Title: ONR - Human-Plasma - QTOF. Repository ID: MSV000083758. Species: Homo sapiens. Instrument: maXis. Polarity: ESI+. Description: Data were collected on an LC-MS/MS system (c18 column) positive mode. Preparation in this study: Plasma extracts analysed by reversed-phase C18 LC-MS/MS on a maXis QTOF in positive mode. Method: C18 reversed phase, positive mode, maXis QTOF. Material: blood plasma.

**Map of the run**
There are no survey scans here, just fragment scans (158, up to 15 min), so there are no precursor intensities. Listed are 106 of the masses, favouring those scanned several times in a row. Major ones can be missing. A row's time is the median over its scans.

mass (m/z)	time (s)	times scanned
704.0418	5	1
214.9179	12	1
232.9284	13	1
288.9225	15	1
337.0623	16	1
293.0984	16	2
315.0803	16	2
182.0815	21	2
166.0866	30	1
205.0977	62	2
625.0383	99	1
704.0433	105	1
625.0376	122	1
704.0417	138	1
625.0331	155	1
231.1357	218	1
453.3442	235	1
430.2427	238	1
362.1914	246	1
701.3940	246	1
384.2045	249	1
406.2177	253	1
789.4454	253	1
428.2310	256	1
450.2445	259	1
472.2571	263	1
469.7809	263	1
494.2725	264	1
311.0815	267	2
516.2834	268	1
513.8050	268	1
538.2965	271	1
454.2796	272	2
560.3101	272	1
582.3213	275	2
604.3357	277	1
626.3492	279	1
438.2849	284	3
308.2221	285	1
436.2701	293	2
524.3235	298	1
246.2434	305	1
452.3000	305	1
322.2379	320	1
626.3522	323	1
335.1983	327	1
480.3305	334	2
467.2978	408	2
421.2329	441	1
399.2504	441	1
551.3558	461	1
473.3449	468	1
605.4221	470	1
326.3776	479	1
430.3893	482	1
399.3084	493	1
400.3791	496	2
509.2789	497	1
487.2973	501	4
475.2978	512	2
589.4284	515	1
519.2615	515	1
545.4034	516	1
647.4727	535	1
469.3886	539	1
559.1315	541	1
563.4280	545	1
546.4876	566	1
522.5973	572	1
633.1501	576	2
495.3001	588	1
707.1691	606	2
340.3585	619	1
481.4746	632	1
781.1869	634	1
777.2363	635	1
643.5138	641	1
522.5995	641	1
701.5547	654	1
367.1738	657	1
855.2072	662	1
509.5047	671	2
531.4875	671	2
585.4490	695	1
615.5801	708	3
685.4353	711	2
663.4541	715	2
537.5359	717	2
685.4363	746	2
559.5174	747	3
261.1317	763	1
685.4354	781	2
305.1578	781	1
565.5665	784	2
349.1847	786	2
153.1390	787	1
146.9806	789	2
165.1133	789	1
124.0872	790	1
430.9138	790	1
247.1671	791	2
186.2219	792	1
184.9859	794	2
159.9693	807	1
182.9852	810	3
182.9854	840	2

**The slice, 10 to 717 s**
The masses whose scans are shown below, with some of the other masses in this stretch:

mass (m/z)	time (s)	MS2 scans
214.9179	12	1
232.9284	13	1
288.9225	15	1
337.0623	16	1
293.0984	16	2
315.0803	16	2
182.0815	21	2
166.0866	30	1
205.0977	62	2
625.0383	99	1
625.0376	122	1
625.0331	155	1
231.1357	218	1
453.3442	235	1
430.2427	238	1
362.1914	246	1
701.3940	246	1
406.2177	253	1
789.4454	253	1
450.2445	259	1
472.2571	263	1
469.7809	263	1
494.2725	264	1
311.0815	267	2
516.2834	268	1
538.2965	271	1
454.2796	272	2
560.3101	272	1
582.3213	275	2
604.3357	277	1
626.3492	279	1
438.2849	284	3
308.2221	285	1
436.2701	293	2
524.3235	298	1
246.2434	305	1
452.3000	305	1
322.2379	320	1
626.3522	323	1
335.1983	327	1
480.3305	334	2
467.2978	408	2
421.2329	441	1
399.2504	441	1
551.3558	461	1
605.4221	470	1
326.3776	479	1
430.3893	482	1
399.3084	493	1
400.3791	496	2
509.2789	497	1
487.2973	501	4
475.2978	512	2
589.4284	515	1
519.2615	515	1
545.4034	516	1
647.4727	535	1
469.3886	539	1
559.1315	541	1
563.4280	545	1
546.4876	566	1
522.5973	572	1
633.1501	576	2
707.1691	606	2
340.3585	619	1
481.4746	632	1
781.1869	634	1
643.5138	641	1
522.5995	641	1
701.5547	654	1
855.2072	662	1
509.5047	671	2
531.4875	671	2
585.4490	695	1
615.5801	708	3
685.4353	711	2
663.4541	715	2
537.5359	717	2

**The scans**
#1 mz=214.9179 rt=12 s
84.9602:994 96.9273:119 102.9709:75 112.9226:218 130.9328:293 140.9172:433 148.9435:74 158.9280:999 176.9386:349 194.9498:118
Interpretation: Likely inorganic or metal-containing ion.

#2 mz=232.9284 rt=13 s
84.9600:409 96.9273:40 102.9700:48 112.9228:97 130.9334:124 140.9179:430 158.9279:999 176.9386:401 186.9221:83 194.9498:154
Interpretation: Likely inorganic or metal-containing ion.

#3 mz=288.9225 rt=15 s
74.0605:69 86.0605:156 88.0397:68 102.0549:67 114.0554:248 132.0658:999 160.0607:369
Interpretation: Low-mass fragments fit 88.0397 C3H6NO2+, 86.0605 C4H8NO+, 74.0605 C3H8NO+.

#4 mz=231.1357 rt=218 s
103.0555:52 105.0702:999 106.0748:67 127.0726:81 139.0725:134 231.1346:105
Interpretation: [M+H]+ of C11H14N6; best candidate, uncertain: 2-N-[(2-methylphenyl)methyl]-1,3,5-triazine-2,4,6-triamine, Cc1ccccc1CNc1nc(N)nc(N)n1. Likely class: Benzene and substituted derivatives.
Ranked candidates for C11H14N6 [M+H]+: 2-N-[(2-methylphenyl)methyl]-1,3,5-triazine-2,4,6-triamine, Cc1ccccc1CNc1nc(N)nc(N)n1 0.51; 2-N-[(4-methylphenyl)methyl]-1,3,5-triazine-2,4,6-triamine, Cc1ccc(CNc2nc(N)nc(N)n2)cc1 0.04; something else 0.45

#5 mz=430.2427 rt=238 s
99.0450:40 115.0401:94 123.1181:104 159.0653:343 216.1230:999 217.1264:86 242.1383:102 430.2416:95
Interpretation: Likely COC(=O)CCC(=O)OCCN1C(C)(C)CC(OC(=O)CCC(=O)OC)CC1(C)C (C21H35NO8, [M+H]+).
Ranked candidates for C21H35NO8 [M+H]+: COC(=O)CCC(=O)OCCN1C(C)(C)CC(OC(=O)CCC(=O)OC)CC1(C)C 0.78; something else 0.22
Annotated peaks: 430.2416 precursor; 242.1383 C12H20NO4+; 216.1230 C10H18NO4+; 159.0653 C7H11O4+ from *CCOC(=O)CCC(=O)OC

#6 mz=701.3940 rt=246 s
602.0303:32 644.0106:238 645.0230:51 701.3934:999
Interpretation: Tentative composition C30H62NaO16+. This ion alone may not settle the call.

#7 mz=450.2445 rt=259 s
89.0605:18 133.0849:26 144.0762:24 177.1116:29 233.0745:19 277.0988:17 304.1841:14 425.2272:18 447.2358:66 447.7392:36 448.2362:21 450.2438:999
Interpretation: Low-mass fragments fit 144.0762 C5H10N3O2+, 89.0605 C4H9O2+. Commonly read as 89.0605 (polyethylene glycol unit), though other structures fit.

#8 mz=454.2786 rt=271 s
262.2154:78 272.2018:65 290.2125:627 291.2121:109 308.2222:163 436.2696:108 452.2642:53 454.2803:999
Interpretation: C24H40NO7+; most likely C24H39NO7 as [M+H]+. No structure assigned.
Annotated peaks: 454.2803 precursor; 436.2696 C24H38NO6+ (H2O lost); 308.2222 C18H30NO3+; 291.2121 C22H27+; 290.2125 C18H28NO2+; 272.2018 C18H26NO+; 262.2154 C17H28NO+

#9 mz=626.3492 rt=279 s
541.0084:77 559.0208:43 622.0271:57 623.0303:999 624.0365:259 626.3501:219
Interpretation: Tentative composition C32H52NO11+. This scan alone may not settle the call. Much of the strong signal is not assigned to this ion.

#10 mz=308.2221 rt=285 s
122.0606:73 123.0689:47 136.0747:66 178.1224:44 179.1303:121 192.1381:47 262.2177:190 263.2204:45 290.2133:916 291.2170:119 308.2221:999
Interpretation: The ion is C18H30NO3+. This scan alone may not settle the call.

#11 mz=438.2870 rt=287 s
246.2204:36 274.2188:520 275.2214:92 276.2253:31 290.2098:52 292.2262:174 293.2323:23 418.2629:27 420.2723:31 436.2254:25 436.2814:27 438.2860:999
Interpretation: Tentative composition C24H40NO6+.

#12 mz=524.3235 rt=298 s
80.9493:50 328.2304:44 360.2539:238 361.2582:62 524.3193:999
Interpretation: Tentative composition C28H46NO8+.
Annotated peaks: 524.3193 precursor; 360.2539 C22H34NO3+

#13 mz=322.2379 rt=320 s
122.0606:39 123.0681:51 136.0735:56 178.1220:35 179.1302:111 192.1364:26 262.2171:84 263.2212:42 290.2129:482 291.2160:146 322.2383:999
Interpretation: [M+H]+ of C19H31NO3; a weak lead is methyl 12-(5-hydroxy-6-methyl-2-pyridinyl)dodecanoate, COC(=O)CCCCCCCCCCCc1ccc(O)c(C)n1 or something close to it.
Ranked candidates for C19H31NO3 [M+H]+: methyl 12-(5-hydroxy-6-methyl-2-pyridinyl)dodecanoate, COC(=O)CCCCCCCCCCCc1ccc(O)c(C)n1 0.27; something else 0.73
Annotated peaks: 322.2383 precursor; 290.2129 C18H28NO2+ (CH4O lost); 262.2171 C17H28NO+ (C2H4O2 lost); 179.1302 C11H17NO+•; 178.1220 C11H16NO+; 123.0681 C7H9NO+•; 122.0606 C7H8NO+

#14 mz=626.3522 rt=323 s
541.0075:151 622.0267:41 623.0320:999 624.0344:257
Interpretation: The ion is C32H52NO11+. This scan alone may not settle the call. Much of the strong signal is not assigned to this ion.

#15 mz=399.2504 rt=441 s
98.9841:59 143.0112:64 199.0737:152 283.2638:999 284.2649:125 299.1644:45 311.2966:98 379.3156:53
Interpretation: Tentative composition C18H40O7P+. Much of the strong signal is not assigned to this ion.

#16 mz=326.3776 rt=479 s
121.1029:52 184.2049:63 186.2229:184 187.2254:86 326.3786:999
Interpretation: The ion is C22H48N+. This scan alone may not settle the call.

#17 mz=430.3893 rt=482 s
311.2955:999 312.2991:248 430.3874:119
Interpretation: [M]+ of C25H52NO4; a weak lead is bis(2-hydroxyethyl)-methyl-(2-octadecanoyloxyethyl)azanium, CCCCCCCCCCCCCCCCCC(=O)OCC[N+](C)(CCO)CCO or something close to it.
Annotated peaks: 430.3874 precursor; 311.2955 C20H39O2+

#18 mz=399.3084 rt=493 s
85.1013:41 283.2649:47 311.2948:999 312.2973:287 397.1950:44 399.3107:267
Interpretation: Candidate ion formulas, none certain: C23H43O5+, score 0.23.

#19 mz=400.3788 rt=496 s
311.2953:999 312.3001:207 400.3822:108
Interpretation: Tentative composition C24H50NO3+.
Ranked candidates for C24H50NO3 [M]+: 2-hydroxyethyl-dimethyl-(2-octadecanoyloxyethyl)azanium, CCCCCCCCCCCCCCCCCC(=O)OCC[N+](C)(C)CCO 0.45; something else 0.55
Annotated peaks: 400.3822 precursor; 311.2953 C20H39O2+ (C4H11NO lost)

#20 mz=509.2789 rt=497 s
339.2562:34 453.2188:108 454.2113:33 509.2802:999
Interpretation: [M+Na]+ of C29H43O4P; best candidate, uncertain: CC(C)(C)c1cc2c(c(C(C)(C)C)c1)OP(=O)(O)Oc1c(cc(C(C)(C)C)cc1C(C)(C)C)C2. This ion alone may not settle the call.
Annotated peaks: 509.2802 precursor; 453.2188 C25H35NaO4P+ (C4H8 lost)

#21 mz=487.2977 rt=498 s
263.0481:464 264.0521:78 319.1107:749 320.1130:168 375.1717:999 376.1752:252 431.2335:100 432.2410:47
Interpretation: Elutes with scan 20, and the two masses fit one molecule, C29H43O4P, as [M+Na]+ there and [M+H]+ here. [M+H]+ of C29H43O4P; best candidate, uncertain: CC(C)(C)c1cc2c(c(C(C)(C)C)c1)OP(=O)(O)Oc1c(cc(C(C)(C)C)cc1C(C)(C)C)C2. Likely class: Organic phosphoric acids and derivatives.
Ranked candidates for C29H43O4P [M+H]+: CC(C)(C)c1cc2c(c(C(C)(C)C)c1)OP(=O)(O)Oc1c(cc(C(C)(C)C)cc1C(C)(C)C)C2 0.58; something else 0.42
Annotated peaks: 431.2335 C25H36O4P+ (C4H8 lost); 375.1717 C21H28O4P+; 319.1107 C17H20O4P+

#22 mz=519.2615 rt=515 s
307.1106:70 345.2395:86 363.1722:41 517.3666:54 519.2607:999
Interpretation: Tentative composition C32H36N2NaO3+. This ion alone may not settle the call.

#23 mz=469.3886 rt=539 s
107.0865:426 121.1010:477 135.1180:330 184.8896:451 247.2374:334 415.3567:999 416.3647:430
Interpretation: Tentative composition C28H53O5+. This scan alone may not settle the call.
Ranked candidates for C28H52O5 [M+H]+: CC(CCCC(C)(O)CCCC(C)C(=O)O)CCCC1(C)CCC2CC(O)C(C)C(C)C2O1 0.10; something else 0.90
Annotated peaks: 416.3647 C28H48O2+•; 415.3567 C28H47O2+ (3 H2O lost); 121.1010 C9H13+

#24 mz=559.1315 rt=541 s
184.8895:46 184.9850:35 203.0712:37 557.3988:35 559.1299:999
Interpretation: Likely siloxane background ion. This scan alone may not settle the call.

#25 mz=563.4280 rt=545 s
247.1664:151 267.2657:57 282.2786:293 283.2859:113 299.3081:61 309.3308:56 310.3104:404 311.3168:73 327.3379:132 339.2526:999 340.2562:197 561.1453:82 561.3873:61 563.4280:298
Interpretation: Tentative composition C32H60NaO6+. This scan alone may not settle the call.
Annotated peaks: 563.4280 precursor; 339.2526 C20H35O4+; 247.1664 C14H24NaO2+

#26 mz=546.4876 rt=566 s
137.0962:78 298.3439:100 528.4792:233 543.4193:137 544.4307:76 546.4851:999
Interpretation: Tentative composition C35H64NO3+.

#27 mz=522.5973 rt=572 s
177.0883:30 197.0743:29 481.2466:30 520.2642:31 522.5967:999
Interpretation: The ion is C36H76N+.

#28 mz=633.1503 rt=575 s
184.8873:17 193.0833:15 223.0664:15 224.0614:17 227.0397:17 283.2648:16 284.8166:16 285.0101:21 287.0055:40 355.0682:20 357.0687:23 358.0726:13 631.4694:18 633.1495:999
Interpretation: Likely siloxane background ion. This scan alone may not settle the call.

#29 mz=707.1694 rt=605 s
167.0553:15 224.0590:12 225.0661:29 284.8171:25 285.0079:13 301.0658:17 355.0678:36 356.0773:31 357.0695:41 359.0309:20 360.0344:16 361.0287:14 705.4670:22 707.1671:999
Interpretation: Likely siloxane background ion. This scan alone may not settle the call.

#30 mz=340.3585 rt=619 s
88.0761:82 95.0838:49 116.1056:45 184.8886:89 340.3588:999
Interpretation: Tentative composition C22H46NO+. This scan alone may not settle the call.

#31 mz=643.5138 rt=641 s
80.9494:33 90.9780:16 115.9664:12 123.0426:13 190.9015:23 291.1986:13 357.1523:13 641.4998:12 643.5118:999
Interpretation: Likely inorganic or metal-containing ion.

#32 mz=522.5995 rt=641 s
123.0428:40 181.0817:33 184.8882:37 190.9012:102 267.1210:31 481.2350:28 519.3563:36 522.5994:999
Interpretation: Tentative composition C36H76N+. This scan alone may not settle the call.

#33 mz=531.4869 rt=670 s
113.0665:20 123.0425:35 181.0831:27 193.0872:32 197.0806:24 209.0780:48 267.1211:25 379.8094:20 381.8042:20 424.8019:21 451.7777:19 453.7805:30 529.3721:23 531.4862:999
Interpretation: The ion is C32H64N2NaO2+. This ion alone may not settle the call.

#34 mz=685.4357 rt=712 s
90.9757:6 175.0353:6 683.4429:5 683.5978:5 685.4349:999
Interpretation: The ion is C42H63NaO4P+. This ion alone may not settle the call.

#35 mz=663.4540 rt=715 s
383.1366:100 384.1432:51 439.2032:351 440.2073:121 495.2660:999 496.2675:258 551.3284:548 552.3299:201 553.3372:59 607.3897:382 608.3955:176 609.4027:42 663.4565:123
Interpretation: Tris(2,4-di-tert-butylphenyl)phosphate, C42H63O4P, [M+H]+, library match (level 2). SMILES CC(C)(C)c1ccc(OP(=O)(Oc2ccc(C(C)(C)C)cc2C(C)(C)C)Oc2ccc(C(C)(C)C)cc2C(C)(C)C)c(C(C)(C)C)c1.
Annotated peaks: 663.4565 precursor; 609.4027 C38H58O4P+ (C4H6 lost); 607.3897 C38H56O4P+ (C4H8 lost); 551.3284 C34H48O4P+; 495.2660 C30H40O4P+; 439.2032 C26H32O4P+

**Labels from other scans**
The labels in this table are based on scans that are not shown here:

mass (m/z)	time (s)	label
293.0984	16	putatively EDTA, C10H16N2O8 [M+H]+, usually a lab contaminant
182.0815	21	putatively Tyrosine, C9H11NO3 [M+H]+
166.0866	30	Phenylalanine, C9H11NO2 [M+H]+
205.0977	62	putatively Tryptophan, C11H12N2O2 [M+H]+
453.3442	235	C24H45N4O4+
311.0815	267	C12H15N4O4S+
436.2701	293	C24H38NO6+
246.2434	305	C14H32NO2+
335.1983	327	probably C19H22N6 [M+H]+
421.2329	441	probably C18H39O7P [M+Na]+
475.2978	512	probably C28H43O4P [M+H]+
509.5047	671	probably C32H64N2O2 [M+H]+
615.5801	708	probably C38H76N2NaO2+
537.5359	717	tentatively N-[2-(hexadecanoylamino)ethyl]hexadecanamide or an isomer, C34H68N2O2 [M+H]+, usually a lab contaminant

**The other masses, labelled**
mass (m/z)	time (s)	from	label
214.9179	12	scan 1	probably an inorganic or metal-containing ion
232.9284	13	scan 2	probably an inorganic or metal-containing ion
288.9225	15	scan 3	no label
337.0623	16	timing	probably [M+2Na-H]+ of the molecule that gives 293.0984 (putatively EDTA), usually a lab contaminant
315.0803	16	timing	probably [M+Na]+ of the molecule that gives 293.0984 (putatively EDTA), usually a lab contaminant
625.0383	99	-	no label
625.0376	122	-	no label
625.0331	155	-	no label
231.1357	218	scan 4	tentatively 2-N-[(2-methylphenyl)methyl]-1,3,5-triazine-2,4,6-triamine, C11H14N6 [M+H]+
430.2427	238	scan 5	likely COC(=O)CCC(=O)OCCN1C(C)(C)CC(OC(=O)CCC(=O)OC)CC1(C)C, C21H35NO8 [M+H]+, usually a lab contaminant
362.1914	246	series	probably a PEG-type polymer or detergent, in a series 44.026 Da apart in neutral mass
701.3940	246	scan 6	tentatively C30H62NaO16+
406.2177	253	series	probably a PEG-type polymer or detergent, in a series 44.026 Da apart in neutral mass
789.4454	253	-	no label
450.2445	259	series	probably a PEG-type polymer or detergent, in a series 44.026 Da apart in neutral mass
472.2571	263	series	probably a PEG-type polymer or detergent, in a series 44.026 Da apart in neutral mass
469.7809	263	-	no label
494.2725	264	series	probably a PEG-type polymer or detergent, in a series 44.026 Da apart in neutral mass
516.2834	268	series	probably a PEG-type polymer or detergent, in a series 44.026 Da apart in neutral mass
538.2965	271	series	probably a PEG-type polymer or detergent, in a series 44.026 Da apart in neutral mass
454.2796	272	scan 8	probably C24H39NO7 [M+H]+
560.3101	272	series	probably a PEG-type polymer or detergent, in a series 44.026 Da apart in neutral mass
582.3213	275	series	probably a PEG-type polymer or detergent, in a series 44.026 Da apart in neutral mass
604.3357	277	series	probably a PEG-type polymer or detergent, in a series 44.026 Da apart in neutral mass
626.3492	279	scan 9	tentatively C32H52NO11+ (the spectrum may be mixed), in a PEG-type series, so probably a contaminant
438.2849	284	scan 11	tentatively C24H40NO6+
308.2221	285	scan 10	probably C18H30NO3+
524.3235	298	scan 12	tentatively C28H46NO8+
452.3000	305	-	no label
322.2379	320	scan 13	tentatively methyl 12-(5-hydroxy-6-methyl-2-pyridinyl)dodecanoate or an isomer, C19H31NO3 [M+H]+
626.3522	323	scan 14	probably C32H52NO11+ (the spectrum may be mixed)
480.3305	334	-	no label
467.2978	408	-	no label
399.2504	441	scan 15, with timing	probably [M+H]+ of the molecule that gives 421.2329 (C18H39O7P)
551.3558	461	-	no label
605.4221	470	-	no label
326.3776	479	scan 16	probably C22H48N+
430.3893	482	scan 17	tentatively bis(2-hydroxyethyl)-methyl-(2-octadecanoyloxyethyl)azanium or an isomer, C25H52NO4 [M]+, usually a lab contaminant
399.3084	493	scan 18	no label
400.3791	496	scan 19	tentatively C24H50NO3+
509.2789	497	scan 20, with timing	probably [M+Na]+ of the molecule that gives 487.2973 (C29H43O4P), usually a lab contaminant
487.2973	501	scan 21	tentatively CC(C)(C)c1cc2c(c(C(C)(C)C)c1)OP(=O)(O)Oc1c(cc(C(C)(C)C)cc1C(C)(C)C)C2, C29H43O4P [M+H]+, usually a lab contaminant
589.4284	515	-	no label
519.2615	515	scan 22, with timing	tentatively C32H36N2NaO3+, though it may just be [M+2Na-H]+ of the molecule that gives 475.2978 (C28H43O4P)
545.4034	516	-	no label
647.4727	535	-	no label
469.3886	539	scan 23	tentatively C28H53O5+
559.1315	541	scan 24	probably a siloxane background ion
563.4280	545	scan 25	tentatively C32H60NaO6+
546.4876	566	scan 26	tentatively C35H64NO3+
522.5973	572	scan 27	probably C36H76N+
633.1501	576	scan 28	probably a siloxane background ion
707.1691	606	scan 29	probably a siloxane background ion
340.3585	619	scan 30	tentatively C22H46NO+
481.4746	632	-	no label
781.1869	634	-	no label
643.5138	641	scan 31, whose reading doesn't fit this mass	no label
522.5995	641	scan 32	tentatively C36H76N+
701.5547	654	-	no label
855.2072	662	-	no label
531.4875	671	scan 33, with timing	probably [M+Na]+ of the molecule that gives 509.5047 (C32H64N2O2)
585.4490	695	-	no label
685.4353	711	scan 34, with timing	probably [M+Na]+ of the molecule that gives 663.4541 (putatively Tris(2,4-di-tert-butylphenyl)phosphate), usually a lab contaminant
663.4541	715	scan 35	putatively Tris(2,4-di-tert-butylphenyl)phosphate, C42H63O4P [M+H]+, usually a lab contaminant

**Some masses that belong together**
- At 16 s, 3 masses probably come from one molecule, putatively EDTA (C10H16N2O8), usually a lab contaminant: 293.0984 [M+H]+, 315.0803 [M+Na]+ and 337.0623 [M+2Na-H]+.
- At 441 s, 2 masses probably come from one molecule, C18H39O7P: 421.2329 [M+Na]+ and 399.2504 [M+H]+.
- At 501 s, 2 masses probably come from one molecule, tentatively CC(C)(C)c1cc2c(c(C(C)(C)C)c1)OP(=O)(O)Oc1c(cc(C(C)(C)C)cc1C(C)(C)C)C2 (C29H43O4P), usually a lab contaminant: 487.2973 [M+H]+ and 509.2789 [M+Na]+.
- At 671 s, 2 masses probably come from one molecule, C32H64N2O2: 509.5047 [M+H]+ and 531.4875 [M+Na]+.
- At 715 s, 2 masses probably come from one molecule, putatively Tris(2,4-di-tert-butylphenyl)phosphate (C42H63O4P), usually a lab contaminant: 663.4541 [M+H]+ and 685.4353 [M+Na]+.